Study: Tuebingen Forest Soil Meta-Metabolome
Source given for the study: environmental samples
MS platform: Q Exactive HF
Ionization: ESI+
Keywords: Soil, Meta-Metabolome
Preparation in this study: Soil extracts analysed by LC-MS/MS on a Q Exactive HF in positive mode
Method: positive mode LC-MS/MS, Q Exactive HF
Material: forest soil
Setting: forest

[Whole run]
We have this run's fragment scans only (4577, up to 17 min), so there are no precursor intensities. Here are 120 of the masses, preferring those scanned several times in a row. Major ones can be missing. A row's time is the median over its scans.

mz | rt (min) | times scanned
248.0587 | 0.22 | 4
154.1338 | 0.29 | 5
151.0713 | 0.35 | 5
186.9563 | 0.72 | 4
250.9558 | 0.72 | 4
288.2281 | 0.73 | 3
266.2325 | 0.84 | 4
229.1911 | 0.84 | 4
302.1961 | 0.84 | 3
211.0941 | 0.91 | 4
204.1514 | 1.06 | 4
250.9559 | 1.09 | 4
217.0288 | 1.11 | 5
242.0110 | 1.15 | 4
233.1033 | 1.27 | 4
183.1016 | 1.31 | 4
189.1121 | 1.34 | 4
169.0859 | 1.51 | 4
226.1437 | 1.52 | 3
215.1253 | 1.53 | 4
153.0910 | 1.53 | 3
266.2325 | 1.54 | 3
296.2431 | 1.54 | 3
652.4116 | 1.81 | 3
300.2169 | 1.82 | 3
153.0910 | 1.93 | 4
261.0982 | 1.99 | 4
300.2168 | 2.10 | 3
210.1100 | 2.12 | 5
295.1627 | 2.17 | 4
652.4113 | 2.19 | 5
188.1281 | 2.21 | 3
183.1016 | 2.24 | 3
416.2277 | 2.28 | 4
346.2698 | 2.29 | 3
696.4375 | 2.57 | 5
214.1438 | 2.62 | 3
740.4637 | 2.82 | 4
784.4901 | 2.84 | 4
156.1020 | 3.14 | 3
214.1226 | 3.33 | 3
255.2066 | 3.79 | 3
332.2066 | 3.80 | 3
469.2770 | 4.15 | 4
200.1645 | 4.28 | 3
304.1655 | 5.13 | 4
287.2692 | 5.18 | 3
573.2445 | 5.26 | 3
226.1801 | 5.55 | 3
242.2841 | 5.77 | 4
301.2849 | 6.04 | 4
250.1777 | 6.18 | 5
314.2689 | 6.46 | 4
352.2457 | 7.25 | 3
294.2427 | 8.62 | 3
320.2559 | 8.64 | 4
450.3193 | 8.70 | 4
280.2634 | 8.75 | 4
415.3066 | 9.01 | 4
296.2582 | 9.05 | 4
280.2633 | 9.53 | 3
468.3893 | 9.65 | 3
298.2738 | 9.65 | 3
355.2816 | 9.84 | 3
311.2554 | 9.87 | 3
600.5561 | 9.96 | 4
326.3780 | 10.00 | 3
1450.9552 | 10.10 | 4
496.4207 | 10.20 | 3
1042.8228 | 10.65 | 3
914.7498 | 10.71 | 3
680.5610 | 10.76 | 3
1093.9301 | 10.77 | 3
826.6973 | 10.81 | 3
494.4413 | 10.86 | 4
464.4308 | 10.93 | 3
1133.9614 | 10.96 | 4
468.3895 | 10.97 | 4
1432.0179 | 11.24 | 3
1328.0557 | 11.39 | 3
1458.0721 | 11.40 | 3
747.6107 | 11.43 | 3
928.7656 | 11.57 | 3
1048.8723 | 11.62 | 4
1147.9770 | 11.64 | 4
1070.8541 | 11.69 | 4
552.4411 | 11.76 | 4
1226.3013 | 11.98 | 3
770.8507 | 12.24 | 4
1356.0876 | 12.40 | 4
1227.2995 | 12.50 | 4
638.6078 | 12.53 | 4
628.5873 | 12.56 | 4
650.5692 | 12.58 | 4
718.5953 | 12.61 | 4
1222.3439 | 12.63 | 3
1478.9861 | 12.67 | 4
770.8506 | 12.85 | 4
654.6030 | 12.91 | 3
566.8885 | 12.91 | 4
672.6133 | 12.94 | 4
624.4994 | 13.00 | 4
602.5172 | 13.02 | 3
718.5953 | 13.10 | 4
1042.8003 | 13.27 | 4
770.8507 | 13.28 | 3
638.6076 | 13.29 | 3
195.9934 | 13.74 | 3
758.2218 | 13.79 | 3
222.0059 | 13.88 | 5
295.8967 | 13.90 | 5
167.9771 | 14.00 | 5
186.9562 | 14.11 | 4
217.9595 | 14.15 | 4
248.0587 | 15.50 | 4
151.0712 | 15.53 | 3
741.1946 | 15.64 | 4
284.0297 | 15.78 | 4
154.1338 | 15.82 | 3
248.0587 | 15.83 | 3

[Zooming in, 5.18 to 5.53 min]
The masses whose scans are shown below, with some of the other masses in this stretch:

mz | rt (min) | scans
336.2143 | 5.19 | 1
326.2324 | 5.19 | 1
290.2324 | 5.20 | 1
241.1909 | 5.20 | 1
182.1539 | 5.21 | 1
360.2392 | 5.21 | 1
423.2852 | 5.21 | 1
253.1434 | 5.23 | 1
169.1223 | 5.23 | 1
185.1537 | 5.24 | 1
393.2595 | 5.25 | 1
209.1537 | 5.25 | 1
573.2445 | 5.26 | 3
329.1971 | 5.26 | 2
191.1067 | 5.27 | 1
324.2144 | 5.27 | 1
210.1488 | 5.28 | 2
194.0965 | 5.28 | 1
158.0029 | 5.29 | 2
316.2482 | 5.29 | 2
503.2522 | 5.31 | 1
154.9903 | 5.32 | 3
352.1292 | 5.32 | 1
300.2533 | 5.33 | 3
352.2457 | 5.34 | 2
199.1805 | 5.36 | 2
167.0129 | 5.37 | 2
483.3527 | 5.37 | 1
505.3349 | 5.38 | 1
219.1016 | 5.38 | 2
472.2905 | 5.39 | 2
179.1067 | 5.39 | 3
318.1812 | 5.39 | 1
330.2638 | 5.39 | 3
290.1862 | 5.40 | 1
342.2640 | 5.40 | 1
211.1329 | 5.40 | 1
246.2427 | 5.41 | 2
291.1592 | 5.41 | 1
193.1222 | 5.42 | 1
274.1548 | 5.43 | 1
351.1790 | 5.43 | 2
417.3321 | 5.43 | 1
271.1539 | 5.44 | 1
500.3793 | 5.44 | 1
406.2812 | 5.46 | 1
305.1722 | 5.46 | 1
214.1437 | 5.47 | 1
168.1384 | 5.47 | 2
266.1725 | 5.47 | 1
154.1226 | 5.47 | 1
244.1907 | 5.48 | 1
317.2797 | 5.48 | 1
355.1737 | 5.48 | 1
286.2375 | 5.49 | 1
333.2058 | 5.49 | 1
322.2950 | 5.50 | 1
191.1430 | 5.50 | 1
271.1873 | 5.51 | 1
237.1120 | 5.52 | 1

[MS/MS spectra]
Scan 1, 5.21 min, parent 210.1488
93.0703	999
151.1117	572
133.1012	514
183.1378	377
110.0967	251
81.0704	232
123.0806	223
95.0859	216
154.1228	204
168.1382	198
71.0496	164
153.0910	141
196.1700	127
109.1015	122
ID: The ion is C12H20NO2+. Estimated probability 0.96.
Assigned peaks:
183.1378: C11H19O2+
168.1382: C10H18NO+
154.1228: C9H16NO+
153.0910: C9H13O2+
151.1117: C10H15O+
133.1012: C10H13+
123.0806: C8H11O+
110.0967: C7H12N+
109.1015: C8H13+
95.0859: C7H11+
93.0703: C7H9+
81.0704: C6H9+
71.0496: C4H7O+

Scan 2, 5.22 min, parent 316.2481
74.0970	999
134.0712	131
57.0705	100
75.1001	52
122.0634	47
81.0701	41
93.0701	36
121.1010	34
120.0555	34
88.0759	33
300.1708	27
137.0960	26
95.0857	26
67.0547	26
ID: Best ion formula, uncertain: C17H34NO4+. Estimated probability 0.64.
Assigned peaks:
81.0701: C6H9+
57.0705: C4H9+

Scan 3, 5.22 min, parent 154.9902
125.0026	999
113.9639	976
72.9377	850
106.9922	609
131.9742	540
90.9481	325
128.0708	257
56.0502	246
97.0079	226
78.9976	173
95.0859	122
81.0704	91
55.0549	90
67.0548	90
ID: Probably not a sample metabolite as such: iron adduct ion, FeC4H7N2O+. Estimated probability 0.90.

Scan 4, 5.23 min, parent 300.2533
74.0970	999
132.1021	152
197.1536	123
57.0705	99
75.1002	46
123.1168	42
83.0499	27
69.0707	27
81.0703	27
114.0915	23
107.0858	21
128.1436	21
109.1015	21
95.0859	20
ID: The ion is C17H34NO3+. Estimated probability 1.00.
Assigned peaks:
197.1536: C12H21O2+
132.1021: C6H14NO2+
123.1168: C9H15+
74.0970: C4H12N+
57.0705: C4H9+

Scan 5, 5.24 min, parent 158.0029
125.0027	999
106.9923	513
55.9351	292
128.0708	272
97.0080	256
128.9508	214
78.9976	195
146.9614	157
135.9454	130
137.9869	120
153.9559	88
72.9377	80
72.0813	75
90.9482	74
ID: Not annotated.

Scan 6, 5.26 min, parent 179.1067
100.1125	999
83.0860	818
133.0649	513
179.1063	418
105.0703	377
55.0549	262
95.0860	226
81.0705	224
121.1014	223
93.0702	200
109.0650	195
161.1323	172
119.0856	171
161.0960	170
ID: Ion C11H15O2+, likely [M+H]+ of C11H14O2; structure open. Estimated probability 0.78.
Assigned peaks:
179.1063: precursor
161.0960: C11H13O+
133.0649: C9H9O+
121.1014: C9H13+
119.0856: C9H11+
109.0650: C7H9O+
105.0703: C8H9+
95.0860: C7H11+
93.0702: C7H9+
83.0860: C6H11+
81.0705: C6H9+
55.0549: C4H7+

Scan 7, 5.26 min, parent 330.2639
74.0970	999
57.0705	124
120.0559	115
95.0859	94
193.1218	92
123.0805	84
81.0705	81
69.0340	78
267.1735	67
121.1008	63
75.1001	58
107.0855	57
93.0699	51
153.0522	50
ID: The ion is C18H36NO4+. Estimated probability 0.99.
Assigned peaks:
123.0805: C8H11O+
121.1008: C9H13+
107.0855: C8H11+
95.0859: C7H11+
93.0699: C7H9+
81.0705: C6H9+
69.0340: C4H5O+
57.0705: C4H9+

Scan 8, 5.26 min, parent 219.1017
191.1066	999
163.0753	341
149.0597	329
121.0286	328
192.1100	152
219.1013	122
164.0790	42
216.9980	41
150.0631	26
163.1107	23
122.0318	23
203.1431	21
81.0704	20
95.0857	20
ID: The ion is C13H15O3+. Estimated probability 1.00.
Assigned peaks:
219.1013: precursor
191.1066: C12H15O2+
163.0753: C10H11O2+
149.0597: C9H9O2+
121.0286: C7H5O2+

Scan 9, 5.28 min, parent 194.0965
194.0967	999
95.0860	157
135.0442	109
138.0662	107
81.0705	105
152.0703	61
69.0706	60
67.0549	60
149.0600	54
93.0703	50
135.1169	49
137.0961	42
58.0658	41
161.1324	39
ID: Best ion formula, uncertain: C14H12N+.

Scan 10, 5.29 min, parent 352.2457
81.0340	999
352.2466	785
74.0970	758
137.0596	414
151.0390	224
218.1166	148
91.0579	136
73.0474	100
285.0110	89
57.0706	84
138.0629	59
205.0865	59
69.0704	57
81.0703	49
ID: The ion is C18H35NNaO4+. This ion alone may not settle the call. Estimated probability 0.97.
Assigned peaks:
352.2466: precursor
137.0596: C8H9O2+
81.0703: C6H9+
81.0340: C5H5O+
74.0970: C4H12N+
69.0704: C5H9+
57.0706: C4H9+

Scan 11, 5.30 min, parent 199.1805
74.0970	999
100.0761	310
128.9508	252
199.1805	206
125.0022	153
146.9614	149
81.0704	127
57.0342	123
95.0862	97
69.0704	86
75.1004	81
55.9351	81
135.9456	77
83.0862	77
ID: Ion C11H23N2O+, likely [M+H]+ of C11H22N2O; structure open. Estimated probability 0.93.
Candidates for C11H22N2O [M+H]+, with the chance of each:
3-cyclohexyl-1,1-diethylurea, CCN(CC)C(=O)NC1CCCCC1 0.45
none of these 0.55
Assigned peaks:
199.1805: precursor
100.0761: C5H10NO+
95.0862: C7H11+
83.0862: C6H11+
81.0704: C6H9+
74.0970: C4H12N+
69.0704: C5H9+
57.0342: C3H5O+

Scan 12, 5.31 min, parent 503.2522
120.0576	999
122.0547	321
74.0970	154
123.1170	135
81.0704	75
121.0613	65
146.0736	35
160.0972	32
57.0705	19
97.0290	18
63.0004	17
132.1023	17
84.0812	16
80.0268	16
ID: By mass alone: 123.1170 C9H15+, 81.0704 C6H9+, 74.0970 C4H12N+.

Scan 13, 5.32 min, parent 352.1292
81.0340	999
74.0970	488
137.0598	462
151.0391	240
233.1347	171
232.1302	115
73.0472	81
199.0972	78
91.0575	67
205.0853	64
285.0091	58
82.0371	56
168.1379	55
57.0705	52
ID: Formula candidates: C19H18N3O4+, score 0.70. If right, neutral C19H17N3O4, [M+H]+. If C19H18N3O4+: assigned product ions: 151.0391 C8H7O3+, 137.0598 C8H9O2+, 81.0340 C5H5O+, 57.0705 C4H9+.

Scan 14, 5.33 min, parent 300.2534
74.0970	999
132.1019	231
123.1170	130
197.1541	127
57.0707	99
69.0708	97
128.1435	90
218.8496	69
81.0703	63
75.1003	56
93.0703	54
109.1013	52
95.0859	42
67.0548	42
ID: The ion is C17H34NO3+. Estimated probability 1.00.
Assigned peaks:
197.1541: C12H21O2+
132.1019: C6H14NO2+
128.1435: C8H18N+
123.1170: C9H15+
109.1013: C8H13+
95.0859: C7H11+
93.0703: C7H9+
81.0703: C6H9+
74.0970: C4H12N+
69.0708: C5H9+
67.0548: C5H7+
57.0707: C4H9+

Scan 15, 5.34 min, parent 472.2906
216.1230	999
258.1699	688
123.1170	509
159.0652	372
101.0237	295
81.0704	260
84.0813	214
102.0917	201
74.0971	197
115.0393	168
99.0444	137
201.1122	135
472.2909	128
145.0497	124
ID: By mass alone: 123.1170 C9H15+, 115.0393 C5H7O3+, 102.0917 C5H12NO+, 101.0237 C4H5O3+, 99.0444 C5H7O2+, 84.0813 C5H10N+, 81.0704 C6H9+, 74.0971 C4H12N+.

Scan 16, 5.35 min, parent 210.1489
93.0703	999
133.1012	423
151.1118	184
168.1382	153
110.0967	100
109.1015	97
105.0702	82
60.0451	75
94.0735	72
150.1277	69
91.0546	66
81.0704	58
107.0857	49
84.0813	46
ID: The ion is C12H20NO2+. Estimated probability 0.96.
Assigned peaks:
168.1382: C10H18NO+
151.1118: C10H15O+
150.1277: C10H16N+
133.1012: C10H13+
110.0967: C7H12N+
109.1015: C8H13+
107.0857: C8H11+
105.0702: C8H9+
93.0703: C7H9+
91.0546: C7H7+
84.0813: C5H10N+
81.0704: C6H9+
60.0451: C2H6NO+

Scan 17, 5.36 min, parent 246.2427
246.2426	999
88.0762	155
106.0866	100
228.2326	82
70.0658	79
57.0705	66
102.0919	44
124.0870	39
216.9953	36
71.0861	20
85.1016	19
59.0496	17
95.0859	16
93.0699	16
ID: The ion is C14H32NO2+. Estimated probability 1.00.
Assigned peaks:
246.2426: precursor
228.2326: C14H30NO+
95.0859: C7H11+
93.0699: C7H9+
85.1016: C6H13+
71.0861: C5H11+
59.0496: C3H7O+
57.0705: C4H9+

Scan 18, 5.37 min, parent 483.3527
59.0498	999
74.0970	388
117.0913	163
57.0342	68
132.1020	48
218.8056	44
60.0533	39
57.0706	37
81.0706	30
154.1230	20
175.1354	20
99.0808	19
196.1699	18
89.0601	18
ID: [M+H]+ of C24H50O9; probably PPG (8), CC(O)COC(C)COC(C)COC(C)COC(C)COC(C)COC(C)COC(C)CO or a near isomer. Estimated probability 0.77. Likely class: Organooxygen compounds.
Candidates for C24H50O9 [M+H]+, with the chance of each:
PPG (8), CC(O)COC(C)COC(C)COC(C)COC(C)COC(C)COC(C)COC(C)CO 0.42
CC(O)COC(C)COC(C)COC(C)COCC(C)OCC(C)OCC(C)OCC(C)O 0.06
none of these 0.52
Assigned peaks:
117.0913: C6H13O2+
59.0498: C3H7O+
57.0342: C3H5O+

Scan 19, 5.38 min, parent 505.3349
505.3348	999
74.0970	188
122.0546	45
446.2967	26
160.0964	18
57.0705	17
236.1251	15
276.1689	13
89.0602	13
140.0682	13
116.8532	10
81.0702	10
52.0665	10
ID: Appears at about the same time as scan 18, and together they fit one molecule, C24H50O9, as [M+H]+ there and [M+Na]+ here. So this ion is probably C24H50NaO9+.

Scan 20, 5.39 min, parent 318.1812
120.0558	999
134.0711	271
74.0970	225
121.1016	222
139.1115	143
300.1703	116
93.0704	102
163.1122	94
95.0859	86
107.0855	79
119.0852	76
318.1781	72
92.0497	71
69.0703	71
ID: Formula C17H23N3O3 ([M+H]+), rings plus double bonds: 8. No structure assigned.
Assigned peaks:
163.1122: C11H15O+
139.1115: C9H15O+
134.0711: C7H8N3+
121.1016: C9H13+
120.0558: C6H6N3+
119.0852: C9H11+
107.0855: C8H11+
95.0859: C7H11+
93.0704: C7H9+
92.0497: C6H6N+
74.0970: C4H12N+
69.0703: C5H9+

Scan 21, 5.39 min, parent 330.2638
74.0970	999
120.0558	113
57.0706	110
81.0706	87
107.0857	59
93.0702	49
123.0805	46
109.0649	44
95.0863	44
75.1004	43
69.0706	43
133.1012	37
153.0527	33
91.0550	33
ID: The ion is C18H36NO4+. Estimated probability 0.99.
Assigned peaks:
123.0805: C8H11O+
109.0649: C7H9O+
107.0857: C8H11+
95.0863: C7H11+
93.0702: C7H9+
81.0706: C6H9+
69.0706: C5H9+
57.0706: C4H9+

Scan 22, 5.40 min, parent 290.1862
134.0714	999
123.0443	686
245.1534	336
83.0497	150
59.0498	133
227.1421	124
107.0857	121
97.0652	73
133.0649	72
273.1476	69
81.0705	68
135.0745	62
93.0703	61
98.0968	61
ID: Best ion formula, uncertain: C16H24N3O2+. Estimated probability 0.63.
Assigned peaks:
245.1534: C14H19N3O+•
227.1421: C14H17N3+•
134.0714: C7H8N3+
133.0649: C9H9O+
123.0443: C7H7O2+
107.0857: C8H11+
98.0968: C6H12N+
97.0652: C6H9O+
93.0703: C7H9+
83.0497: C5H7O+
81.0705: C6H9+
59.0498: C3H7O+

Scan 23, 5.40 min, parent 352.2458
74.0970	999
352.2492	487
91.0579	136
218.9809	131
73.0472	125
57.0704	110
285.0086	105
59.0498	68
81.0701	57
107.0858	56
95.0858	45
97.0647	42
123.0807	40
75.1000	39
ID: The ion is C18H35NNaO4+. This ion alone may not settle the call. Estimated probability 0.97.
Assigned peaks:
352.2492: precursor
123.0807: C8H11O+
107.0858: C8H11+
97.0647: C6H9O+
95.0858: C7H11+
81.0701: C6H9+
74.0970: C4H12N+
59.0498: C3H7O+
57.0704: C4H9+

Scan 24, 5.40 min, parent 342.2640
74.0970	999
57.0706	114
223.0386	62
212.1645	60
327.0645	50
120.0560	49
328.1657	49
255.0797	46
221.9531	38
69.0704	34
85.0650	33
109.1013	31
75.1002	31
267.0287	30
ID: The ion is C19H36NO4+. Estimated probability 0.97.
Assigned peaks:
212.1645: C12H22NO2+
74.0970: C4H12N+
57.0706: C4H9+

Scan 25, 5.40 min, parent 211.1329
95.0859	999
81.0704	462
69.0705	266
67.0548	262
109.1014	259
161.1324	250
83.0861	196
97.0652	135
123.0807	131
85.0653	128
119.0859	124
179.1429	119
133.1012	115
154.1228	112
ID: The ion is C12H19O3+. Estimated probability 0.97.
Assigned peaks:
133.1012: C10H13+
123.0807: C8H11O+
119.0859: C9H11+
109.1014: C8H13+
97.0652: C6H9O+
95.0859: C7H11+
85.0653: C5H9O+
83.0861: C6H11+
81.0704: C6H9+
69.0705: C5H9+
67.0548: C5H7+

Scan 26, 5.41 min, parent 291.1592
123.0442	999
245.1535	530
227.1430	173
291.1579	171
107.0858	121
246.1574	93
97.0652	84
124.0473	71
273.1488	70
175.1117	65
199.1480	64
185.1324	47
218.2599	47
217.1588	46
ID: Ion C17H23O4+, likely [M+H]+ of C17H22O4; structure open. Estimated probability 0.96.
Candidates for C17H22O4 [M+H]+, with the chance of each:
CC1(C(=O)O)CCCC2(C)C3CCC(=O)C=C3C(=O)CC12 0.11
none of these 0.89
Assigned peaks:
291.1579: precursor
273.1488: C17H21O3+
245.1535: C16H21O2+
227.1430: C16H19O+
217.1588: C15H21O+
199.1480: C15H19+
185.1324: C14H17+
175.1117: C12H15O+
123.0442: C7H7O2+
107.0858: C8H11+
97.0652: C6H9O+

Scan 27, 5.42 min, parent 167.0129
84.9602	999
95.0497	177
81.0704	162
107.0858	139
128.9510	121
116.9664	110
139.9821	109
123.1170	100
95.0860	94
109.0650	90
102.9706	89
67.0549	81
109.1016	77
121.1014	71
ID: Reads as inorganic or metal-containing ion. This scan alone may not settle the call. Estimated probability 0.78.

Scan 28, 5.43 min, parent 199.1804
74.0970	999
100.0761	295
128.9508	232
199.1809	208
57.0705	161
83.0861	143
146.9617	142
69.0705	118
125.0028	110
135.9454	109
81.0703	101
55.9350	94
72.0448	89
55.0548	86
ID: Ion C11H23N2O+, likely [M+H]+ of C11H22N2O; structure open. Estimated probability 0.92.
Candidates for C11H22N2O [M+H]+, with the chance of each:
3-cyclohexyl-1,1-diethylurea, CCN(CC)C(=O)NC1CCCCC1 0.45
none of these 0.55
Assigned peaks:
199.1809: precursor
100.0761: C5H10NO+
83.0861: C6H11+
81.0703: C6H9+
74.0970: C4H12N+
72.0448: C3H6NO+
69.0705: C5H9+
57.0705: C4H9+
55.0548: C4H7+

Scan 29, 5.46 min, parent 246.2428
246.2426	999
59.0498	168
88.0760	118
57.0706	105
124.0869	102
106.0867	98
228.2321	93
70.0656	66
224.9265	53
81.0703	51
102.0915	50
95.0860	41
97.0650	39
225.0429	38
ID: The ion is C14H32NO2+. Estimated probability 1.00.
Assigned peaks:
246.2426: precursor
228.2321: C14H30NO+
97.0650: C6H9O+
95.0860: C7H11+
81.0703: C6H9+
59.0498: C3H7O+
57.0706: C4H9+

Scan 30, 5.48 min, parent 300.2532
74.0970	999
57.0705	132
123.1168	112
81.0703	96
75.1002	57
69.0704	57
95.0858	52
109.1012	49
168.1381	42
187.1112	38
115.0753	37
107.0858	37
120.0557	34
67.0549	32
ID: The ion is C17H34NO3+. Estimated probability 1.00.
Assigned peaks:
168.1381: C10H18NO+
123.1168: C9H15+
109.1012: C8H13+
95.0858: C7H11+
81.0703: C6H9+
74.0970: C4H12N+
69.0704: C5H9+
57.0705: C4H9+

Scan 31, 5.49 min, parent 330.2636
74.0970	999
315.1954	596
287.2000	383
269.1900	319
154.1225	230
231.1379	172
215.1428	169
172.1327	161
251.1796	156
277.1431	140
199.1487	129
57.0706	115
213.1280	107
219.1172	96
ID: The ion is C18H36NO4+. Some main peaks are unassigned, so the spectrum may be mixed.

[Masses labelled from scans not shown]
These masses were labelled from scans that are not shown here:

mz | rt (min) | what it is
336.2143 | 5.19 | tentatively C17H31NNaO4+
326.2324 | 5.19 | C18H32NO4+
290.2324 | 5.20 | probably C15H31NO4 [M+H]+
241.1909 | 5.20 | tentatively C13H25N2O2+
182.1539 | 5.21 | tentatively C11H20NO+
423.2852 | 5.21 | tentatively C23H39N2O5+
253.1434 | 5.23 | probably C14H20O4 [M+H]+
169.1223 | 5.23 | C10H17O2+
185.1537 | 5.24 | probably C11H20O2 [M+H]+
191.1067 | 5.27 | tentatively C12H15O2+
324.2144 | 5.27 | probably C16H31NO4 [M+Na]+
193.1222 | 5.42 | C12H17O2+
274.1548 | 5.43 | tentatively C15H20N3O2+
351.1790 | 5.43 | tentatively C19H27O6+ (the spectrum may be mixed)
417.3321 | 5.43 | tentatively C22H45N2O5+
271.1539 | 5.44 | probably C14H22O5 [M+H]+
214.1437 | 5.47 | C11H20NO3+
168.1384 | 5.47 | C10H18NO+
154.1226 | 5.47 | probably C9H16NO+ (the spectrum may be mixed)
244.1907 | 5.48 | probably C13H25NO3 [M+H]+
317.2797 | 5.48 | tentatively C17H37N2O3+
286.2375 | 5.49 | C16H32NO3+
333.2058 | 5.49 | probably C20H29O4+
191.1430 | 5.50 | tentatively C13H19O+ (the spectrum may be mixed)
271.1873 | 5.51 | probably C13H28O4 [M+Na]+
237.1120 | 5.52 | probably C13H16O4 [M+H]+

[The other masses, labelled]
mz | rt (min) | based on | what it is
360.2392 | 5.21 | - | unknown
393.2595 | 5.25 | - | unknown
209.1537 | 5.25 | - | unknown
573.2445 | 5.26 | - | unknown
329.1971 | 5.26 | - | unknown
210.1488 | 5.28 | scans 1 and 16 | C12H20NO2+
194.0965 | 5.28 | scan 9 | tentatively C14H12N+
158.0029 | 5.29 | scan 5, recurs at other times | unknown (perhaps background, or a peak's tail)
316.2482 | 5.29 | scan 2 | tentatively C17H34NO4+
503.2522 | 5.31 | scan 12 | unknown
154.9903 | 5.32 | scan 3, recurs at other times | probably an iron adduct ion (perhaps background, or a peak's tail)
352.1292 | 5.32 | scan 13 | unknown
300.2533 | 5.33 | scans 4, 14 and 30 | C17H34NO3+
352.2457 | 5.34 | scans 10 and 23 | probably C18H35NNaO4+
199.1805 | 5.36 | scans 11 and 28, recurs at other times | probably C11H22N2O [M+H]+ (perhaps background, or a peak's tail)
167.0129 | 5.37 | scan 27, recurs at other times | probably an inorganic or metal-containing ion (perhaps background, or a peak's tail)
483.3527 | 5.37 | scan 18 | likely PPG (8) or an isomer, C24H50O9 [M+H]+, usually a lab contaminant
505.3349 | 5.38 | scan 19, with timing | probably [M+Na]+ of the molecule that gives 483.3527 (likely PPG (8) or an isomer), usually a lab contaminant
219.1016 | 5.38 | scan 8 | C13H15O3+
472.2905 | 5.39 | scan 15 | unknown
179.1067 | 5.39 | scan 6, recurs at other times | probably C11H14O2 [M+H]+ (perhaps background, or a peak's tail)
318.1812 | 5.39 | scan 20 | probably C17H23N3O3 [M+H]+
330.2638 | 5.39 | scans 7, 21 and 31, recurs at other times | C18H36NO4+ (perhaps background, or a peak's tail)
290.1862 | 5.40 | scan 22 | tentatively C16H24N3O2+
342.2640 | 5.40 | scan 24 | C19H36NO4+
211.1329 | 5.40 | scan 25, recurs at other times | C12H19O3+ (perhaps background, or a peak's tail)
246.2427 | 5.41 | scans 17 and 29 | C14H32NO2+
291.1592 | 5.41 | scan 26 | probably C17H22O4 [M+H]+
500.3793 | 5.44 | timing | probably [M+NH4]+ of the molecule that gives 483.3527 (likely PPG (8) or an isomer), usually a lab contaminant
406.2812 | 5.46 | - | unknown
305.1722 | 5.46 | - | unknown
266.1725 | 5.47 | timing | probably [M+Na]+ of the molecule that gives 244.1907 (C13H25NO3)
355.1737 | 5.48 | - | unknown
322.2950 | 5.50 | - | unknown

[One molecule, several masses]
- At 5.37 min, 3 masses probably come from one molecule, likely PPG (8) or an isomer (C24H50O9), usually a lab contaminant: 483.3527 [M+H]+, 505.3349 [M+Na]+ and 500.3793 [M+NH4]+.
- At 5.48 min, 2 masses probably come from one molecule, C13H25NO3: 244.1907 [M+H]+ and 266.1725 [M+Na]+.